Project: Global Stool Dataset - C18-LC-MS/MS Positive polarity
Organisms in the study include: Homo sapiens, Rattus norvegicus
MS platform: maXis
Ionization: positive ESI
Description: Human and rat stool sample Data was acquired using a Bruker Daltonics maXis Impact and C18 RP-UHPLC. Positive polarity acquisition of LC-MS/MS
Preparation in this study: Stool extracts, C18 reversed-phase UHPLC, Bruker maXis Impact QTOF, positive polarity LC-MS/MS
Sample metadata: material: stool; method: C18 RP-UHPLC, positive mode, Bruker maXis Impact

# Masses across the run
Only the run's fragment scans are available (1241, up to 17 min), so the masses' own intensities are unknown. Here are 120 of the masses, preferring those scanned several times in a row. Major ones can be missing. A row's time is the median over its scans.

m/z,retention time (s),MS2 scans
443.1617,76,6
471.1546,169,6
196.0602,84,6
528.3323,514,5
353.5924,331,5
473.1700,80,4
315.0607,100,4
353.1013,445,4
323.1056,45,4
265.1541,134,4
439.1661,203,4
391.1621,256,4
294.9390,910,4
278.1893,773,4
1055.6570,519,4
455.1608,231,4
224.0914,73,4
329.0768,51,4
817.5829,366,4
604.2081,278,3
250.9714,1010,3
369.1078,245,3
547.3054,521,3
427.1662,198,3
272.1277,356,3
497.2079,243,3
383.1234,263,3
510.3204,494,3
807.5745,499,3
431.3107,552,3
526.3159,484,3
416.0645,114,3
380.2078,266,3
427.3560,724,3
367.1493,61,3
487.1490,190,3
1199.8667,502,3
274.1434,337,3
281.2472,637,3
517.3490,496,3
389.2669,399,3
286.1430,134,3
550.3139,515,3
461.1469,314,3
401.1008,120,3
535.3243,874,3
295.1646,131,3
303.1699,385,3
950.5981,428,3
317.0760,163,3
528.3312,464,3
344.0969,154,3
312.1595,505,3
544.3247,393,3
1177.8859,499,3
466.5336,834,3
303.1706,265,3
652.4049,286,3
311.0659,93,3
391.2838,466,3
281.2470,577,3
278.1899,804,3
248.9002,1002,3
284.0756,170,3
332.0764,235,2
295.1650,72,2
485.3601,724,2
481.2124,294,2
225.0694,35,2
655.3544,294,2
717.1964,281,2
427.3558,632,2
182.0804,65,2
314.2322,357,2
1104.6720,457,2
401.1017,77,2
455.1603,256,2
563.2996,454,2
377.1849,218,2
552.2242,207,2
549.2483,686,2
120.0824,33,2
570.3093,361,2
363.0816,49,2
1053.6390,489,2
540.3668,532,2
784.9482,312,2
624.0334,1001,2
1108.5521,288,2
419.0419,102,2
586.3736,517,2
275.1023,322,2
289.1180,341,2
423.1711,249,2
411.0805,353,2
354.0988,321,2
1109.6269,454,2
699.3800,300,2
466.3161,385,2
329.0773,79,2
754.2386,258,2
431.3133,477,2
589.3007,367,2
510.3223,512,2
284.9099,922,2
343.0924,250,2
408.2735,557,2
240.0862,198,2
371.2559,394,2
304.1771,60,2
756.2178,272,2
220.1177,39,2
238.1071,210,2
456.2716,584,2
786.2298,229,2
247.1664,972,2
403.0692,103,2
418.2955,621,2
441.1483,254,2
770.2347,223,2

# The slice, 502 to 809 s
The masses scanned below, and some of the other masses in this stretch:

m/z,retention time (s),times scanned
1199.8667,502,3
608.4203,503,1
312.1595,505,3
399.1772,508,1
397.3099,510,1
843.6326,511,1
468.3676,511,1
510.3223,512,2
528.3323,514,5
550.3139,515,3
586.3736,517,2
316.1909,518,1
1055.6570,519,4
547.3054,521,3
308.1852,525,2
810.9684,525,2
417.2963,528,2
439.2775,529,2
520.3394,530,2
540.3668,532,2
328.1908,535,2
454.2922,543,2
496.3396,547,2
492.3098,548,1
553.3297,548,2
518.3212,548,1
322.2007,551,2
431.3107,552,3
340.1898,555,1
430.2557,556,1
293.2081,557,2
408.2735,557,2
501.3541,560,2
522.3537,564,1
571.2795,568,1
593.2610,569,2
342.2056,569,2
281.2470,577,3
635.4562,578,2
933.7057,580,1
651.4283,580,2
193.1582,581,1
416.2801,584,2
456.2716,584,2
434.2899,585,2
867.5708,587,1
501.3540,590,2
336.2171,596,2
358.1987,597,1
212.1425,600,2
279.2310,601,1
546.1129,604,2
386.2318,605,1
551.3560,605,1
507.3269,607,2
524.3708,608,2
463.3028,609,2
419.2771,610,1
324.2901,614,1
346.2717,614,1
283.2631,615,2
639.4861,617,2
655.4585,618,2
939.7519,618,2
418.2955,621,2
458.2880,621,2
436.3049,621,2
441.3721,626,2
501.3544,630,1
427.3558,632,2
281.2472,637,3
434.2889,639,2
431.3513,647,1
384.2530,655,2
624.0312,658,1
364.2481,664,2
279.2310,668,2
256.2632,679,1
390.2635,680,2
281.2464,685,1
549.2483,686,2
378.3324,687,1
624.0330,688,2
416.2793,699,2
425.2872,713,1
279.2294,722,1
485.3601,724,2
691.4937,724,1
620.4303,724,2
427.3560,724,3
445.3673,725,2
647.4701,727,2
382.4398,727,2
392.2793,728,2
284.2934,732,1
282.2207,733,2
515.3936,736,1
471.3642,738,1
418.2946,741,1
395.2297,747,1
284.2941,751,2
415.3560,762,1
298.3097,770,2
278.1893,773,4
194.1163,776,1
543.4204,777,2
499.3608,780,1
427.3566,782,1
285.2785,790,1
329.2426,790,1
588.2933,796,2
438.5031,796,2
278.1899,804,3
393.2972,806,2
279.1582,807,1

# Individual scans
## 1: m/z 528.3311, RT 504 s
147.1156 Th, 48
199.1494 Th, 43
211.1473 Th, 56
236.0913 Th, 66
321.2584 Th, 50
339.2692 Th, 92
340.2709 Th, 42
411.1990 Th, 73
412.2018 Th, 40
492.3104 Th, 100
Tentative composition C31H46NO6+. Class: Steroids and steroid derivatives.
Candidates for C31H45NO6 [M+H]+, with the chance of each:
- CC(CCC(=O)Nc1ccc(O)c(C(=O)O)c1)C1CCC2C3C(O)CC4CC(O)CCC4(C)C3CCC12C: 0.15
- CC(CCC(=O)O)C1CCC2C3C(O)CC4CC(OC(=O)c5cccc(N)c5O)CCC4(C)C3CCC12C: 0.04
- something else: 0.81
Peak formulas, by exact mass:
- 492.3104 = C31H42NO4+
- 339.2692 = C24H35O+
- 321.2584 = C24H33+
- 236.0913 = C12H14NO4+
- 211.1473 = C16H19+
- 147.1156 = C11H15+

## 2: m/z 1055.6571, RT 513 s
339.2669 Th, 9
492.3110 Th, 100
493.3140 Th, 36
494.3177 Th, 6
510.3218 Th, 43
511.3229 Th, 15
Ion formula C62H91N2O12+; adduct and structure open.
Peak formulas, by exact mass:
- 510.3218 = C31H44NO5+
- 492.3110 = C31H42NO4+
- 339.2669 = C24H35O+

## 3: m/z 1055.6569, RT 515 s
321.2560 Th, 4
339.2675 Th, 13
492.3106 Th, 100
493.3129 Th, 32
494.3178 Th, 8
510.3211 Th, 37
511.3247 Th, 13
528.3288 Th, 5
Ion formula C62H91N2O12+; adduct and structure open.
Peak formulas, by exact mass:
- 510.3211 = C31H44NO5+
- 492.3106 = C31H42NO4+
- 339.2675 = C24H35O+
- 321.2560 = C24H33+

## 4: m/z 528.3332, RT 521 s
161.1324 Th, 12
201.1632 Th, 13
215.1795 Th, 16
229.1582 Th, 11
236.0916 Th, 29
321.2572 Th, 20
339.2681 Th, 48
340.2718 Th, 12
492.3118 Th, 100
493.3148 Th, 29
Ion formula C31H46NO6+; adduct and structure open. Class: Steroids and steroid derivatives.
Peak formulas, by exact mass:
- 492.3118 = C31H42NO4+
- 339.2681 = C24H35O+
- 321.2572 = C24H33+
- 236.0916 = C12H14NO4+
- 229.1582 = C16H21O+
- 215.1795 = C16H23+
- 201.1632 = C15H21+
- 161.1324 = C12H17+

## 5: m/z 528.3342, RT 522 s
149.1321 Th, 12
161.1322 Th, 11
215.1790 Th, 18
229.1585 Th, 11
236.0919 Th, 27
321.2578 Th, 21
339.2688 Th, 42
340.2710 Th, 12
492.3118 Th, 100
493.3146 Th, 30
Likely formula C31H45NO6 ([M+H]+, ion C31H46NO6+). Class: Steroids and steroid derivatives.
Candidates for C31H45NO6 [M+H]+, with the chance of each:
- CC(CCC(=O)Nc1ccc(O)c(C(=O)O)c1)C1CCC2C3CCC4CC(O)CCC4(C)C3CC(O)C12C (in silico): 0.18
- CC(CCC(=O)Nc1ccc(O)c(C(=O)O)c1)C1CCC2C3C(O)CC4CC(O)CCC4(C)C3CCC12C: 0.06
- something else: 0.76
Peak formulas, by exact mass:
- 492.3118 = C31H42NO4+
- 339.2688 = C24H35O+
- 321.2578 = C24H33+
- 236.0919 = C12H14NO4+
- 229.1585 = C16H21O+
- 215.1790 = C16H23+
- 161.1322 = C12H17+
- 149.1321 = C11H17+

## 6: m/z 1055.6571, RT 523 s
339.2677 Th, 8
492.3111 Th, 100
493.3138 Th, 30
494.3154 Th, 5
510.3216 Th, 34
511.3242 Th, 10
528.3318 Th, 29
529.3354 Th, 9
Elutes with scan 5, and together they fit one molecule, C31H45NO6, as [M+H]+ there and [2M+H]+ here. The ion is then C62H91N2O12+.
Peak formulas, by exact mass:
- 510.3216 = C31H44NO5+
- 492.3111 = C31H42NO4+
- 339.2677 = C24H35O+

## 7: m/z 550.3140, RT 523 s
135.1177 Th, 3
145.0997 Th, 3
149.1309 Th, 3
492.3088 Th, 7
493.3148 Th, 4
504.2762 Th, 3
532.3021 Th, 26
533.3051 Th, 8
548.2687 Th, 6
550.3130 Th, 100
Appears at about the same time as scan 5, and the two masses fit one molecule, C31H45NO6, as [M+H]+ there and [M+Na]+ here. That would make the ion C31H45NNaO6+.
Candidates for C31H45NO6 [M+Na]+, with the chance of each:
- CC(CCC(=O)Nc1ccc(O)c(C(=O)O)c1)C1CCC2C3CCC4CC(O)CCC4(C)C3CC(O)C12C (in silico): 0.15
- CC(CCC(=O)Nc1ccc(O)c(C(=O)O)c1)C1CCC2C3C(O)CC4CC(O)CCC4(C)C3CCC12C: 0.05
- something else: 0.80
Peak formulas, by exact mass:
- 550.3130 = precursor
- 532.3021 = C31H43NNaO5+

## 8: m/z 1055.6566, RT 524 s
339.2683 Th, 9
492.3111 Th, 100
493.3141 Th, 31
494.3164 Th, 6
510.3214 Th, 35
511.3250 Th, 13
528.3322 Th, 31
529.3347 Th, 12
Appears at about the same time as scan 5, and the two masses fit one molecule, C31H45NO6, as [M+H]+ there and [2M+H]+ here. That would make the ion C62H91N2O12+.
Peak formulas, by exact mass:
- 510.3214 = C31H44NO5+
- 492.3111 = C31H42NO4+
- 339.2683 = C24H35O+

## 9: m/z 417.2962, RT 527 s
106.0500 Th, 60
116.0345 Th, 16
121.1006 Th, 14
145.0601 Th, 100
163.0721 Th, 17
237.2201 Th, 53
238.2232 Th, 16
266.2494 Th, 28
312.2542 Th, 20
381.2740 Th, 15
Likely formula C21H40N2O6 ([M+H]+, ion C21H41N2O6+). Class: Carboxylic acids and derivatives.
Candidates for C21H40N2O6 [M+H]+, with the chance of each:
- CCCCCCCCCCCCCC(O)CC(=O)NCC(=O)NC(CO)C(=O)O (in silico): 0.18
- CC(C)CCCCCCCCCCC(O)CC(=O)NCC(=O)NC(CO)C(=O)O (in silico): 0.04
- something else: 0.78
Peak formulas, by exact mass:
- 381.2740 = C21H37N2O4+
- 312.2542 = C18H34NO3+
- 237.2201 = C16H29O+
- 145.0601 = C5H9N2O3+
- 121.1006 = C9H13+
- 116.0345 = C4H6NO3+
- 106.0500 = C3H8NO3+

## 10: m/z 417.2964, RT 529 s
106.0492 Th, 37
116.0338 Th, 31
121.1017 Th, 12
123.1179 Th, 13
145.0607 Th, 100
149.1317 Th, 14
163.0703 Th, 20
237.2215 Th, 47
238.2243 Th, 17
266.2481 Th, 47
Likely formula C21H40N2O6 ([M+H]+, ion C21H41N2O6+). Class: Carboxylic acids and derivatives.
Candidates for C21H40N2O6 [M+H]+, with the chance of each:
- CCCCCCCCCCCCCC(O)CC(=O)NCC(=O)NC(CO)C(=O)O (in silico): 0.18
- CC(C)CCCCCCCCCCC(O)CC(=O)NCC(=O)NC(CO)C(=O)O (in silico): 0.04
- something else: 0.78
Peak formulas, by exact mass:
- 266.2481 = C17H32NO+
- 237.2215 = C16H29O+
- 163.0703 = C5H11N2O4+
- 149.1317 = C11H17+
- 145.0607 = C5H9N2O3+
- 121.1017 = C9H13+
- 116.0338 = C4H6NO3+
- 106.0492 = C3H8NO3+

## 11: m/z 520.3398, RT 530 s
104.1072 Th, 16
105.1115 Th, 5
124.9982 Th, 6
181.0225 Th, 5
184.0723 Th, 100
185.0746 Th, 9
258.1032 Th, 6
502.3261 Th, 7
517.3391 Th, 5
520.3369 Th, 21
lysophosphatidylcholine; LPC 18:2; C26H50NO7P; [M+H]+.
Peak formulas, by exact mass:
- 520.3369 = precursor
- 502.3261 = C26H49NO6P+
- 184.0723 = C5H15NO4P+
- 104.1072 = C5H14NO+

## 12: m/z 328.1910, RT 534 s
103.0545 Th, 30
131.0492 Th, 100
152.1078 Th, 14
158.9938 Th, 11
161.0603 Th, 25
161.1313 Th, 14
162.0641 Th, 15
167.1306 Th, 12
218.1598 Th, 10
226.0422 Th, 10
Ion formula C20H26NO3+; adduct and structure open.
Peak formulas, by exact mass:
- 161.1313 = C12H17+
- 131.0492 = C9H7O+
- 103.0545 = C8H7+

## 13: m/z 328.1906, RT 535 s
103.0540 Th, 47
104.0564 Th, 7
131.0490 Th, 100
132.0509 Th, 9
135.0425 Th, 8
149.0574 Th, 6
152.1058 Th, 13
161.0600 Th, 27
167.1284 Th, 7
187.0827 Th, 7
Ion formula C20H26NO3+; adduct and structure open. Class: Benzodioxoles.
Peak formulas, by exact mass:
- 161.0600 = C10H9O2+
- 152.1058 = C9H14NO+
- 131.0490 = C9H7O+
- 103.0540 = C8H7+

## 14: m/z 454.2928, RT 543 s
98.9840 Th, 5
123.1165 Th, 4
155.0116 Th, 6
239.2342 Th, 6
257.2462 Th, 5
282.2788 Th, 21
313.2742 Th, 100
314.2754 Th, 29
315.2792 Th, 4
[M+H]+ of LPE 16:0, C21H44NO7P (rule-based lipid annotation).
Peak formulas, by exact mass:
- 313.2742 = C19H37O3+
- 282.2788 = C18H36NO+
- 257.2462 = C16H33O2+
- 123.1165 = C9H15+
- 98.9840 = H4O4P+

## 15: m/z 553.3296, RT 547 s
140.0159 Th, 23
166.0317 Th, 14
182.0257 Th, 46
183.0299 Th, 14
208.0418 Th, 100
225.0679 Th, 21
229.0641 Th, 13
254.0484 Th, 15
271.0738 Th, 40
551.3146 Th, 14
Tentative composition C29H49N2O6S+.
Peak formulas, by exact mass:
- 254.0484 = C11H12NO4S+
- 225.0679 = C10H13N2O2S+
- 208.0418 = C10H10NO2S+
- 182.0257 = C8H8NO2S+
- 166.0317 = C8H8NOS+
- 140.0159 = C6H6NOS+

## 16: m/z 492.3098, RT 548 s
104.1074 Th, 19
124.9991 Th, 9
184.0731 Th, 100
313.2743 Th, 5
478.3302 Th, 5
Level 3: LPC 16:2 | C24H46NO7P | [M+H]+.
Peak formulas, by exact mass:
- 313.2743 = C19H37O3+
- 184.0731 = C5H15NO4P+
- 124.9991 = C2H6O4P+
- 104.1074 = C5H14NO+

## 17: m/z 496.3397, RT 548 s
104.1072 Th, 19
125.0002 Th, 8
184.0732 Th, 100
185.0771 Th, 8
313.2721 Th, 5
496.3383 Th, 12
Lipid: LPC 16:0 (C24H50NO7P, [M+H]+).
Peak formulas, by exact mass:
- 496.3383 = precursor
- 313.2721 = C19H37O3+
- 184.0732 = C5H15NO4P+
- 125.0002 = C2H6O4P+
- 104.1072 = C5H14NO+

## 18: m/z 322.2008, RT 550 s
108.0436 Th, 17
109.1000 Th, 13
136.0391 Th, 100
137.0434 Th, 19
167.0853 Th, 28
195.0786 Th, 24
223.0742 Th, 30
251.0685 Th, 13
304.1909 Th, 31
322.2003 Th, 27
Ion formula C18H28NO4+; adduct and structure open.
Candidates for C18H27NO4 [M+H]+, with the chance of each:
- 2-hydroxy-5-(undecanoylamino)benzoic acid, CCCCCCCCCCC(=O)Nc1ccc(O)c(C(=O)O)c1: 0.21
- something else: 0.79
Peak formulas, by exact mass:
- 322.2003 = precursor
- 304.1909 = C18H26NO3+
- 167.0853 = C13H11+
- 136.0391 = C7H6NO2+
- 109.1000 = C8H13+
- 108.0436 = C6H6NO+

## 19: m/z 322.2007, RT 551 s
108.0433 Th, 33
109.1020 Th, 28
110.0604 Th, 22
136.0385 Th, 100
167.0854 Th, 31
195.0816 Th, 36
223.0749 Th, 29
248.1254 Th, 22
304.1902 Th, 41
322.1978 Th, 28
Ion formula C18H28NO4+; adduct and structure open.

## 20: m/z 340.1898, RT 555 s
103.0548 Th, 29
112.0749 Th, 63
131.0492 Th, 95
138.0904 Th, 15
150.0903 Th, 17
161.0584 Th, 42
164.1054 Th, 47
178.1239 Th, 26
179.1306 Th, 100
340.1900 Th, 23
Ion formula C21H26NO3+; adduct and structure open. Class: Benzodioxoles.
Peak formulas, by exact mass:
- 340.1900 = precursor
- 179.1306 = C11H17NO+•
- 161.0584 = C10H9O2+
- 150.0903 = C9H12NO+
- 138.0904 = C8H12NO+
- 131.0492 = C9H7O+
- 112.0749 = C6H10NO+
- 103.0548 = C8H7+

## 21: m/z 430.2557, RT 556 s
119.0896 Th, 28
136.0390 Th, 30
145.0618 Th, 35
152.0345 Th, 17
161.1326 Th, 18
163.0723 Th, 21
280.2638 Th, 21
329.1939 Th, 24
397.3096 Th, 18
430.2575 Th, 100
Likely formula C23H37NO5 ([M+Na]+, ion C23H37NNaO5+). Class: Benzene and substituted derivatives. Another ion of the same compound would help confirm this.
Peak formulas, by exact mass:
- 430.2575 = precursor
- 329.1939 = C18H28NNaO3+•
- 280.2638 = C18H34NO+
- 163.0723 = C8H12NaO2+
- 161.1326 = C12H17+
- 152.0345 = C7H6NO3+
- 145.0618 = C8H10NaO+
- 136.0390 = C7H6NO2+

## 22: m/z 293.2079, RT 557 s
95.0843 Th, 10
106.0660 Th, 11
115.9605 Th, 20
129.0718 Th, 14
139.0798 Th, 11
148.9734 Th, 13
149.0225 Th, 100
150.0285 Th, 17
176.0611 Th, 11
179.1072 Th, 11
Unknown.

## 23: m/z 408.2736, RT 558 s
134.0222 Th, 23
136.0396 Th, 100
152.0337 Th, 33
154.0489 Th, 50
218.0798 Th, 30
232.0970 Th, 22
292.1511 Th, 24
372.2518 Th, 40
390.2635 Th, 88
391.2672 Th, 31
Elutes with scan 21, and together they fit one molecule, C23H37NO5, as [M+Na]+ there and [M+H]+ here. So this ion is probably C23H38NO5+.
Peak formulas, by exact mass:
- 390.2635 = C23H36NO4+
- 372.2518 = C23H34NO3+
- 218.0798 = C12H12NO3+
- 154.0489 = C7H8NO3+
- 152.0337 = C7H6NO3+
- 136.0396 = C7H6NO2+

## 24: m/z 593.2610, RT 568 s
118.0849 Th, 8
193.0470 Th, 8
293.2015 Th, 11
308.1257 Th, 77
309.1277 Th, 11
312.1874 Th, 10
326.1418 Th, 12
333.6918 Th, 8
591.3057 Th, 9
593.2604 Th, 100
Ion formula C34H38N2NaO6+; adduct and structure open. Class: Benzodioxoles. Another ion of the same compound would help confirm this.
Peak formulas, by exact mass:
- 593.2604 = precursor
- 326.1418 = C22H18N2O+•
- 312.1874 = C24H24+•
- 293.2015 = C20H25N2+
- 193.0470 = C8H10NaO4+

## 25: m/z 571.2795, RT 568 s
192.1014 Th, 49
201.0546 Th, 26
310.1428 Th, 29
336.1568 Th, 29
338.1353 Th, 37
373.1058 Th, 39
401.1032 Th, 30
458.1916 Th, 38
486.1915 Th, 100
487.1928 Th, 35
Tentatively O=C(C1C=CC(c2ccc3c(c2)OCO3)C(C=Cc2ccc3c(c2)OCO3)C1C(=O)N1CCCCC1)N1CCCCC1 or a related isomer (C34H38N2O6, [M+H]+). Class: Benzodioxoles.
Candidates for C34H38N2O6 [M+H]+, with the chance of each:
- O=C(C1C=CC(c2ccc3c(c2)OCO3)C(C=Cc2ccc3c(c2)OCO3)C1C(=O)N1CCCCC1)N1CCCCC1: 0.29
- O=C(C1C=CC(c2ccc3c(c2)OCO3)C(C(=O)N2CCCCC2)C1C=Cc1ccc2c(c1)OCO2)N1CCCCC1: 0.13
- Pipercyclobutanamide A(rel), O=C(C=CC1C(C=Cc2ccc3c(c2)OCO3)C(C(=O)N2CCCCC2)C1c1ccc2c(c1)OCO2)N1CCCCC1: 0.05
- O=C(C=CC1C(c2ccc3c(c2)OCO3)C=CC(C(=O)N2CCCCC2)C1c1ccc2c(c1)OCO2)N1CCCCC1: 0.05
- O=C(C1C(C=Cc2ccc3c(c2)OCO3)C(C=Cc2ccc3c(c2)OCO3)C1C(=O)N1CCCCC1)N1CCCCC1: 0.03
- something else: 0.45
Peak formulas, by exact mass:
- 486.1915 = C29H28NO6+
- 401.1032 = C24H17O6+
- 373.1058 = C23H17O5+
- 336.1568 = C21H22NO3+
- 310.1428 = C19H20NO3+
- 201.0546 = C12H9O3+
- 192.1014 = C11H14NO2+

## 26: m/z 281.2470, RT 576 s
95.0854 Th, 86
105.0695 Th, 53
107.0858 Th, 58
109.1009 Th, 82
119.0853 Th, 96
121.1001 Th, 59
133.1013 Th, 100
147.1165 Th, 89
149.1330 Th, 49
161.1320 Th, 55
Ion formula C18H33O2+; adduct and structure open.
Peak formulas, by exact mass:
- 149.1330 = C11H17+
- 147.1165 = C11H15+
- 133.1013 = C10H13+
- 121.1001 = C9H13+
- 119.0853 = C9H11+
- 109.1009 = C8H13+
- 107.0858 = C8H11+
- 105.0695 = C8H9+
- 95.0854 = C7H11+

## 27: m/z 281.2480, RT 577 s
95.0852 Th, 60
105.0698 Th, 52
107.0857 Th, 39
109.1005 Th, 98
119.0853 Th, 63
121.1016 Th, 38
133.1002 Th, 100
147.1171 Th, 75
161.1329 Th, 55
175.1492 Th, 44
Ion formula C18H33O2+; adduct and structure open. Class: Fatty Acyls.
Peak formulas, by exact mass:
- 147.1171 = C11H15+
- 133.1002 = C10H13+
- 121.1016 = C9H13+
- 119.0853 = C9H11+
- 109.1005 = C8H13+
- 107.0857 = C8H11+
- 105.0698 = C8H9+
- 95.0852 = C7H11+

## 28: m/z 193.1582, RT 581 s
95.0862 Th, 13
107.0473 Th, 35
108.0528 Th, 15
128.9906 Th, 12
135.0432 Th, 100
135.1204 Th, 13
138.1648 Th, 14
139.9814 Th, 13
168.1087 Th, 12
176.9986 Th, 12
By mass alone: 95.0862 C7H11+.

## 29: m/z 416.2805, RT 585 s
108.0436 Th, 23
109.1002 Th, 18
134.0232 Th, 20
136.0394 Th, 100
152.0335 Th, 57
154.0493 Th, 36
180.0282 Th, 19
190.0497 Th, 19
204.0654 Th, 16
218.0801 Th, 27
Likely formula C25H37NO4 ([M+H]+, ion C25H38NO4+). Class: Benzene and substituted derivatives.
Peak formulas, by exact mass:
- 218.0801 = C12H12NO3+
- 204.0654 = C11H10NO3+
- 190.0497 = C10H8NO3+
- 180.0282 = C8H6NO4+
- 154.0493 = C7H8NO3+
- 152.0335 = C7H6NO3+
- 136.0394 = C7H6NO2+
- 134.0232 = C7H4NO2+
- 109.1002 = C8H13+
- 108.0436 = C6H6NO+

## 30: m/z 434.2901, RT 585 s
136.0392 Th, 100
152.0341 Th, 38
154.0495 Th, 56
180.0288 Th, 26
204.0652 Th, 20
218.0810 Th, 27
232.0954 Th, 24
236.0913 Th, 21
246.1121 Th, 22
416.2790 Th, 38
Ion formula C25H40NO5+; adduct and structure open. Class: Benzene and substituted derivatives.
Peak formulas, by exact mass:
- 416.2790 = C25H38NO4+
- 246.1121 = C14H16NO3+
- 236.0913 = C12H14NO4+
- 232.0954 = C13H14NO3+
- 218.0810 = C12H12NO3+
- 204.0652 = C11H10NO3+
- 180.0288 = C8H6NO4+
- 154.0495 = C7H8NO3+
- 152.0341 = C7H6NO3+
- 136.0392 = C7H6NO2+

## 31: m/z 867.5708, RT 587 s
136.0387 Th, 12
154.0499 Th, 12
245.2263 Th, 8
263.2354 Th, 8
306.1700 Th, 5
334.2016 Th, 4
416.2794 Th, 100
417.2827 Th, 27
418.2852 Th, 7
Tentative composition C50H79N2O10+. Class: Benzene and substituted derivatives. Another ion of the same compound would help confirm this.
Peak formulas, by exact mass:
- 416.2794 = C25H38NO4+
- 334.2016 = C19H28NO4+
- 306.1700 = C17H24NO4+
- 263.2354 = C18H31O+
- 245.2263 = C18H29+
- 154.0499 = C7H8NO3+
- 136.0387 = C7H6NO2+

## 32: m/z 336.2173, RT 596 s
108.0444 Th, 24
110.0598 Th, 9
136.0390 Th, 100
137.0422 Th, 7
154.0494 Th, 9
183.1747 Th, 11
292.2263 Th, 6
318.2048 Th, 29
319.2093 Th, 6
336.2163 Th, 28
Tentatively 5-(dodecanoylamino)-2-hydroxybenzoic acid, CCCCCCCCCCCC(=O)Nc1ccc(O)c(C(=O)O)c1 or a related isomer (C19H29NO4, [M+H]+). Class: Benzene and substituted derivatives.
Peak formulas, by exact mass:
- 336.2163 = precursor
- 318.2048 = C19H28NO3+
- 292.2263 = C18H30NO2+
- 183.1747 = C12H23O+
- 154.0494 = C7H8NO3+
- 136.0390 = C7H6NO2+
- 110.0598 = C6H8NO+
- 108.0444 = C6H6NO+

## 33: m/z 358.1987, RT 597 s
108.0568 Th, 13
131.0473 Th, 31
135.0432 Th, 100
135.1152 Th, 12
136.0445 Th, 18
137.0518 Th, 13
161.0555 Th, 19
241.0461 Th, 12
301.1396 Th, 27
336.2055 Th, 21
Comes out with scan 32, and the two masses fit one molecule, C19H29NO4, as [M+H]+ there and [M+Na]+ here. Tentatively 5-(dodecanoylamino)-2-hydroxybenzoic acid, CCCCCCCCCCCC(=O)Nc1ccc(O)c(C(=O)O)c1 or a related isomer (C19H29NO4, [M+Na]+). Class: Benzene and substituted derivatives. Another ion of the same compound would help confirm this.
Peak formulas, by exact mass:
- 301.1396 = C16H22NaO4+
- 135.0432 = C8H7O2+
- 131.0473 = C7H8NaO+
- 108.0568 = C7H8O+•

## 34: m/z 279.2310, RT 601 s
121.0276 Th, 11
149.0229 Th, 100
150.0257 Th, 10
Tentative composition C18H31O2+. May be an in-source fragment. Some main peaks are unassigned, so the spectrum may be mixed.

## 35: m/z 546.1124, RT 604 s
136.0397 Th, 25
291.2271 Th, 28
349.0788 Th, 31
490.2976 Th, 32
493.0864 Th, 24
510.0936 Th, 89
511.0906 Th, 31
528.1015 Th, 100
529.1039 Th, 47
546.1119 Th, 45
Precursor loses H2O to 528.1015.

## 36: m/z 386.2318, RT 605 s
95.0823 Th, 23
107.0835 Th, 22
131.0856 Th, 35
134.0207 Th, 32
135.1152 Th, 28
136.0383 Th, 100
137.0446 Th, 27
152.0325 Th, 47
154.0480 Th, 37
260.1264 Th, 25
Tentative composition C23H32NO4+. The call may need more than this one scan. Some main peaks are unassigned, so the spectrum may be mixed.

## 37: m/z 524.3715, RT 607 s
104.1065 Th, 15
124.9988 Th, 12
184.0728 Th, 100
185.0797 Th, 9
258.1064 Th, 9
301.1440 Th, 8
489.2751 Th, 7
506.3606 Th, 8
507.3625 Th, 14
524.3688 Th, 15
lysophosphatidylcholine; LPC 18:0; C26H54NO7P; [M+H]+.
Peak formulas, by exact mass:
- 524.3688 = precursor
- 506.3606 = C26H53NO6P+
- 185.0797 = C9H13O4+
- 184.0728 = C5H15NO4P+
- 124.9988 = C2H6O4P+
- 104.1065 = C5H14NO+

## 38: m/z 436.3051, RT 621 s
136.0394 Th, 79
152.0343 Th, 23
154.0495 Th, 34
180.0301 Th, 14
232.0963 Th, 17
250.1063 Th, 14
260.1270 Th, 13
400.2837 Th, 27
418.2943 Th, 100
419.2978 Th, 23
Ion formula C25H42NO5+; adduct and structure open. Class: Benzene and substituted derivatives.
Peak formulas, by exact mass:
- 418.2943 = C25H40NO4+
- 400.2837 = C25H38NO3+
- 250.1063 = C13H16NO4+
- 232.0963 = C13H14NO3+
- 154.0495 = C7H8NO3+
- 152.0343 = C7H6NO3+
- 136.0394 = C7H6NO2+

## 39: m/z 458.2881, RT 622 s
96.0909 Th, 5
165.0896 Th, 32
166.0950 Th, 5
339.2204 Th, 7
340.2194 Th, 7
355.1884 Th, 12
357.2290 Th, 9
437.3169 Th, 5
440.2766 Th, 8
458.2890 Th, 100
Likely formula C25H41NO5 ([M+Na]+, ion C25H41NNaO5+). Class: Benzene and substituted derivatives. Another ion of the same compound would help confirm this.
Peak formulas, by exact mass:
- 458.2890 = precursor
- 440.2766 = C25H39NNaO4+
- 357.2290 = C22H31NO3+•
- 355.1884 = C20H28NaO4+
- 339.2204 = C22H29NO2+•
- 165.0896 = C10H13O2+

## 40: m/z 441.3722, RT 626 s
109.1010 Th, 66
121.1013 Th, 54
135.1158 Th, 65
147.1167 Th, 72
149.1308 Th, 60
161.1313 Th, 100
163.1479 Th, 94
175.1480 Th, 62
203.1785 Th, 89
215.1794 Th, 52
Putatively Soyaspongenol C (C30H48O2, [M+H]+): CC1(C)C=CC2(C)CCC3(C)C(=CCC4C5(C)CCC(O)C(C)(CO)C5CCC43C)C2C1 A positional isomer or stereoisomer could give the same spectrum. Belongs to Prenol lipids.
Peak formulas, by exact mass:
- 215.1794 = C16H23+
- 203.1785 = C15H23+
- 175.1480 = C13H19+
- 163.1479 = C12H19+
- 161.1313 = C12H17+
- 147.1167 = C11H15+
- 135.1158 = C10H15+
- 121.1013 = C9H13+
- 109.1010 = C8H13+

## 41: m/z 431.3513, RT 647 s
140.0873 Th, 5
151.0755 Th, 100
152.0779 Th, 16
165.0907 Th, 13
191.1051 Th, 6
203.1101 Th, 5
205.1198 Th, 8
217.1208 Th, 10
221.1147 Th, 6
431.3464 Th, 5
Ion formula C28H47O3+; adduct and structure open.
Peak formulas, by exact mass:
- 431.3464 = precursor
- 217.1208 = C14H17O2+
- 191.1051 = C12H15O2+
- 165.0907 = C10H13O2+
- 151.0755 = C9H11O2+

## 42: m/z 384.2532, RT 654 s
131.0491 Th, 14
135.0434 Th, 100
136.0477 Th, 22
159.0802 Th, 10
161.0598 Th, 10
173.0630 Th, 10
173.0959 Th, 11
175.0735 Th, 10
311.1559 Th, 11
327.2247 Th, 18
Ion formula C24H34NO3+; adduct and structure open. Class: Benzodioxoles.
Peak formulas, by exact mass:
- 173.0959 = C12H13O+
- 161.0598 = C10H9O2+
- 159.0802 = C11H11O+
- 135.0434 = C8H7O2+
- 131.0491 = C9H7O+

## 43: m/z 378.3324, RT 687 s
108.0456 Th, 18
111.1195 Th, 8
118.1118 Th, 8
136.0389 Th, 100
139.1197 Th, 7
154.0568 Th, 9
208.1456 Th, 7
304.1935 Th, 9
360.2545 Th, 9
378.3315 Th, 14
Not annotated.

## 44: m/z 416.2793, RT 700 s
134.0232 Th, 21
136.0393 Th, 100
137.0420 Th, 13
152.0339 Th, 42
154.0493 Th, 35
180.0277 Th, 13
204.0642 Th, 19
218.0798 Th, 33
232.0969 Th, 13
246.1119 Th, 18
Likely formula C25H37NO4 ([M+H]+, ion C25H38NO4+). Class: Benzene and substituted derivatives.
Peak formulas, by exact mass:
- 246.1119 = C14H16NO3+
- 232.0969 = C13H14NO3+
- 218.0798 = C12H12NO3+
- 204.0642 = C11H10NO3+
- 180.0277 = C8H6NO4+
- 154.0493 = C7H8NO3+
- 152.0339 = C7H6NO3+
- 136.0393 = C7H6NO2+
- 134.0232 = C7H4NO2+

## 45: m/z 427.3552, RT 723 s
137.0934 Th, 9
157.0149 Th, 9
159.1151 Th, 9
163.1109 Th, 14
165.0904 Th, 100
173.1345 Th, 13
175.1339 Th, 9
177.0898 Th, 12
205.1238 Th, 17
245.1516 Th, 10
Ion formula C29H47O2+; adduct and structure open.
Candidates for C29H46O2 [M+H]+, with the chance of each:
- Cc1c(C)c2c(c(C)c1O)CCC(C)(CCCC(C)CC=CC(C)C=CCC(C)C)O2: 0.07
- CC(C)=CCCC(C)=CCCC(C)CCCC1(C)CCc2c(C)c(O)c(C)c(C)c2O1: 0.07
- something else: 0.86
Peak formulas, by exact mass:
- 245.1516 = C16H21O2+
- 177.0898 = C11H13O2+
- 165.0904 = C10H13O2+
- 163.1109 = C11H15O+

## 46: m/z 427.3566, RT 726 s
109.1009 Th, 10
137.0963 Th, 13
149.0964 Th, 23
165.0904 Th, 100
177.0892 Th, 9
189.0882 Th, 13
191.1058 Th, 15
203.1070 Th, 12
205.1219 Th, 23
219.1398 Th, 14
Ion formula C29H47O2+; adduct and structure open. Class: Prenol lipids.
Peak formulas, by exact mass:
- 205.1219 = C13H17O2+
- 203.1070 = C13H15O2+
- 191.1058 = C12H15O2+
- 165.0904 = C10H13O2+
- 149.0964 = C10H13O+
- 137.0963 = C9H13O+
- 109.1009 = C8H13+

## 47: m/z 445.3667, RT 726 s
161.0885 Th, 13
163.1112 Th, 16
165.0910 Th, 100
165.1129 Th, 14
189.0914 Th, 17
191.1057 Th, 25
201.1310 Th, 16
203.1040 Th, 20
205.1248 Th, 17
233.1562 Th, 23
Ion formula C29H49O3+; adduct and structure open. Class: Prenol lipids.
Peak formulas, by exact mass:
- 191.1057 = C12H15O2+
- 189.0914 = C12H13O2+
- 165.0910 = C10H13O2+
- 163.1112 = C11H15O+

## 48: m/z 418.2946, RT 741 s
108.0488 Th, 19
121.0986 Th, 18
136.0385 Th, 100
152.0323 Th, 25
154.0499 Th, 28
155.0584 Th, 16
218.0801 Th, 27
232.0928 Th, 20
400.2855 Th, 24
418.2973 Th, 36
Ion formula C25H40NO4+; adduct and structure open.
Peak formulas, by exact mass:
- 418.2973 = precursor
- 400.2855 = C25H38NO3+
- 218.0801 = C12H12NO3+
- 154.0499 = C7H8NO3+
- 136.0385 = C7H6NO2+

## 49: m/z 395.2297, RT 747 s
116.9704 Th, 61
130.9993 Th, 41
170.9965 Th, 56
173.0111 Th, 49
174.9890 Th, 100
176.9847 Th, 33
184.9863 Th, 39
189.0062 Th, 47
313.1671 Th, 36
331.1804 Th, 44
No annotation.

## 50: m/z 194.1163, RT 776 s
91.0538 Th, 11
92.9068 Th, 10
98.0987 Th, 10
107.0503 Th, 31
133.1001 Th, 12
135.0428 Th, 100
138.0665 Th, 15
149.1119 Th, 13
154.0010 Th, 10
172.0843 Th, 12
Precursor loses C3H9N to 135.0428. By mass alone: 133.1001 C10H13+, 91.0538 C7H7+.

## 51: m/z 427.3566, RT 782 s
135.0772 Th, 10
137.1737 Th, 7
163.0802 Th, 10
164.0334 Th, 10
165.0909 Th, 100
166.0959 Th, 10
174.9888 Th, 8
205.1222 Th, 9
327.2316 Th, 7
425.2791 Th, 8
Ion formula C29H47O2+; adduct and structure open. Class: Prenol lipids.
Peak formulas, by exact mass:
- 327.2316 = C22H31O2+
- 205.1222 = C13H17O2+
- 165.0909 = C10H13O2+

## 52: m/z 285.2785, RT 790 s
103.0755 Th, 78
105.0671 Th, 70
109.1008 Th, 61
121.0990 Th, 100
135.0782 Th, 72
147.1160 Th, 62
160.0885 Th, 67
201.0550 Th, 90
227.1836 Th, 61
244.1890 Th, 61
Tentative composition C18H37O2+. Some main peaks are unassigned, so the spectrum may be mixed.

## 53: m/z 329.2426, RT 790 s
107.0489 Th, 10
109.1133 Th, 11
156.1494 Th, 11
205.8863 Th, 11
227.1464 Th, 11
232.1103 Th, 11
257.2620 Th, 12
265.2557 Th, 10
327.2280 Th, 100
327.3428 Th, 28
No confident match or formula.

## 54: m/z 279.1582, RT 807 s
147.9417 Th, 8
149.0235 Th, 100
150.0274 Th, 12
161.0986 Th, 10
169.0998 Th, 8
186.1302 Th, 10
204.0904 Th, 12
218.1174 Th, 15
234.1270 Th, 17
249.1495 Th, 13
Ion formula C16H23O4+; adduct and structure open. Class: Benzene and substituted derivatives.
Candidates for C16H22O4 [M+H]+, with the chance of each:
- Dibutyl phthalate, CCCCOC(=O)c1ccccc1C(=O)OCCCC: 0.25
- Octyl hydrogen phthalate, CCCCCCCCOC(=O)c1ccccc1C(=O)O: 0.05
- Diisobutyl phthalate, CC(C)COC(=O)c1ccccc1C(=O)OCC(C)C: 0.05
- something else: 0.65
Peak formulas, by exact mass:
- 169.0998 = C13H13+
- 149.0235 = C8H5O3+

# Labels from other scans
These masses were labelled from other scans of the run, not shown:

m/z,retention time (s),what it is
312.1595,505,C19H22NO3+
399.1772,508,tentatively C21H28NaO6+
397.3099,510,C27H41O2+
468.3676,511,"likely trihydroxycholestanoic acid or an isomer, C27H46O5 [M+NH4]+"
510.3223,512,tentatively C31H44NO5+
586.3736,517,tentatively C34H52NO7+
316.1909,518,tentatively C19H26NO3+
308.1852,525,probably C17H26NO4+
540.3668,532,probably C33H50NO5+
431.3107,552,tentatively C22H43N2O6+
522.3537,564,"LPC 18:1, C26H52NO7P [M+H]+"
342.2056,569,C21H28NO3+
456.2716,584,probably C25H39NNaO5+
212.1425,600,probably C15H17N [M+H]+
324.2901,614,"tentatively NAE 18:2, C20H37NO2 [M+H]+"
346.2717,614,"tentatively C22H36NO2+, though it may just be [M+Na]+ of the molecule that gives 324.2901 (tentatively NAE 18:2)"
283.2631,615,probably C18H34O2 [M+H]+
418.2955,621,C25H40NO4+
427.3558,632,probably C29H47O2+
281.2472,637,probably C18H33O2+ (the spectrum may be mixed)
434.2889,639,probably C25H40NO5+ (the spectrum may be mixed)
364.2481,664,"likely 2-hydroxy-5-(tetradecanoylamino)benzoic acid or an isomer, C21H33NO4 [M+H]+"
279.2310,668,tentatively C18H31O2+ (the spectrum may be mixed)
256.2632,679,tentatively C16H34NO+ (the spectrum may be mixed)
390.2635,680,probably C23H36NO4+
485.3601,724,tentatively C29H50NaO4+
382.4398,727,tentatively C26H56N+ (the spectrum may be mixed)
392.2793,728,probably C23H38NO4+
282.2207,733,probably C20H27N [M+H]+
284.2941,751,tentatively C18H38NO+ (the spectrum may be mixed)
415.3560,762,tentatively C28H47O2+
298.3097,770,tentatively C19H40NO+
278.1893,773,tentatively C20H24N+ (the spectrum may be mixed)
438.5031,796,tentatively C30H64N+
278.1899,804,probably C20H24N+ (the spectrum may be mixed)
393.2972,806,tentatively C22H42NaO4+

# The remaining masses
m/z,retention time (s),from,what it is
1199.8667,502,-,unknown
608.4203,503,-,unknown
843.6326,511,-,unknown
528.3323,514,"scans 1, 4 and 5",probably C31H45NO6 [M+H]+
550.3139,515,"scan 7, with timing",probably [M+Na]+ of the molecule that gives 528.3323 (C31H45NO6)
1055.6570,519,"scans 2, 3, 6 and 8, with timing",probably [2M+H]+ of the molecule that gives 528.3323 (C31H45NO6)
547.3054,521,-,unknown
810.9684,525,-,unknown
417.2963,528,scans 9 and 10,probably C21H40N2O6 [M+H]+
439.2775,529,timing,probably [M+Na]+ of the molecule that gives 417.2963 (C21H40N2O6)
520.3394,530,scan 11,"LPC 18:2, C26H50NO7P [M+H]+"
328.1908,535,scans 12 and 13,C20H26NO3+
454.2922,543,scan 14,"LPE 16:0, C21H44NO7P [M+H]+"
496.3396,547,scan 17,"LPC 16:0, C24H50NO7P [M+H]+"
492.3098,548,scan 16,"LPC 16:2, C24H46NO7P [M+H]+"
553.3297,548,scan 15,tentatively C29H49N2O6S+
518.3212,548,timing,probably [M+Na]+ of the molecule that gives 496.3396 (LPC 16:0)
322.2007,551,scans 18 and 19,C18H28NO4+
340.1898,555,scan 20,C21H26NO3+
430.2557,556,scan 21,probably C23H37NO5 [M+Na]+
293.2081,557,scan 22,unknown
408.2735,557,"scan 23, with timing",probably [M+H]+ of the molecule that gives 430.2557 (C23H37NO5)
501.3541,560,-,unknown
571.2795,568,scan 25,"tentatively O=C(C1C=CC(c2ccc3c(c2)OCO3)C(C=Cc2ccc3c(c2)OCO3)C1C(=O)N1CCCCC1)N1CCCCC1 or an isomer, C34H38N2O6 [M+H]+"
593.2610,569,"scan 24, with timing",probably [M+Na]+ of the molecule that gives 571.2795 (C34H38N2O6)
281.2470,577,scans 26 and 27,C18H33O2+
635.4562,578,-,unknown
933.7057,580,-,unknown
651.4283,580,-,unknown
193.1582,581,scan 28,unknown
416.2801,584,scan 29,probably C25H37NO4 [M+H]+
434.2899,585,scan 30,C25H40NO5+
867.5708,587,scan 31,tentatively C50H79N2O10+
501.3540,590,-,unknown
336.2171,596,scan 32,"tentatively 5-(dodecanoylamino)-2-hydroxybenzoic acid or an isomer, C19H29NO4 [M+H]+"
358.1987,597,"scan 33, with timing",probably [M+Na]+ of the molecule that gives 336.2171 (tentatively 5-(dodecanoylamino)-2-hydroxybenzoic acid or an isomer)
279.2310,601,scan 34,tentatively C18H31O2+ (the spectrum may be mixed)
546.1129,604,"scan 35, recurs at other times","unknown (perhaps background, or a peak's tail)"
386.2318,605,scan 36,tentatively C23H32NO4+ (the spectrum may be mixed)
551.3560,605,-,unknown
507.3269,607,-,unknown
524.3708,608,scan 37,"LPC 18:0, C26H54NO7P [M+H]+"
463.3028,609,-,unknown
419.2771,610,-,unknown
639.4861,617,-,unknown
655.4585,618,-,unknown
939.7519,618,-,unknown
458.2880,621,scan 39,probably C25H41NO5 [M+Na]+
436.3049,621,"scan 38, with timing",probably [M+H]+ of the molecule that gives 458.2880 (C25H41NO5)
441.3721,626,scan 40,"putatively Soyaspongenol C, C30H48O2 [M+H]+"
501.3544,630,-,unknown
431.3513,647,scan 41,C28H47O3+
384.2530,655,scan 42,C24H34NO3+
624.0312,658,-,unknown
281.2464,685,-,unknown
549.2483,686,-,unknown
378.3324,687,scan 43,unknown
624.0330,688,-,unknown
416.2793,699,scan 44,probably C25H37NO4 [M+H]+
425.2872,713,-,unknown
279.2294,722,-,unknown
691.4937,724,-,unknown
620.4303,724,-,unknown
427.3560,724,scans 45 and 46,C29H47O2+
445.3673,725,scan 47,C29H49O3+
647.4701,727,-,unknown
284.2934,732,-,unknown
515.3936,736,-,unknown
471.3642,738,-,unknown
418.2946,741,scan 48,C25H40NO4+
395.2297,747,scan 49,unknown
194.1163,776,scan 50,unknown
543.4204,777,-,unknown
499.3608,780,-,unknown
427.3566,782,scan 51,C29H47O2+
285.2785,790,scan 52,tentatively C18H37O2+ (the spectrum may be mixed)
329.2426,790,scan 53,unknown
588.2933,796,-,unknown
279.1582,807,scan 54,C16H23O4+

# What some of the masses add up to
- At 514 s, 3 masses probably come from one molecule, C31H45NO6: 528.3323 [M+H]+, 550.3139 [M+Na]+ and 1055.6570 [2M+H]+.
- At 528 s, 2 masses probably come from one molecule, C21H40N2O6: 417.2963 [M+H]+ and 439.2775 [M+Na]+.
- At 547 s, 2 masses probably come from one molecule, LPC 16:0 (C24H50NO7P): 496.3396 [M+H]+ and 518.3212 [M+Na]+.
- At 556 s, 2 masses probably come from one molecule, C23H37NO5: 430.2557 [M+Na]+ and 408.2735 [M+H]+.
- At 568 s, 2 masses probably come from one molecule, tentatively O=C(C1C=CC(c2ccc3c(c2)OCO3)C(C=Cc2ccc3c(c2)OCO3)C1C(=O)N1CCCCC1)N1CCCCC1 or an isomer (C34H38N2O6): 571.2795 [M+H]+ and 593.2610 [M+Na]+.
- At 596 s, 2 masses probably come from one molecule, tentatively 5-(dodecanoylamino)-2-hydroxybenzoic acid or an isomer (C19H29NO4): 336.2171 [M+H]+ and 358.1987 [M+Na]+.
- At 621 s, 2 masses probably come from one molecule, C25H41NO5: 458.2880 [M+Na]+ and 436.3049 [M+H]+.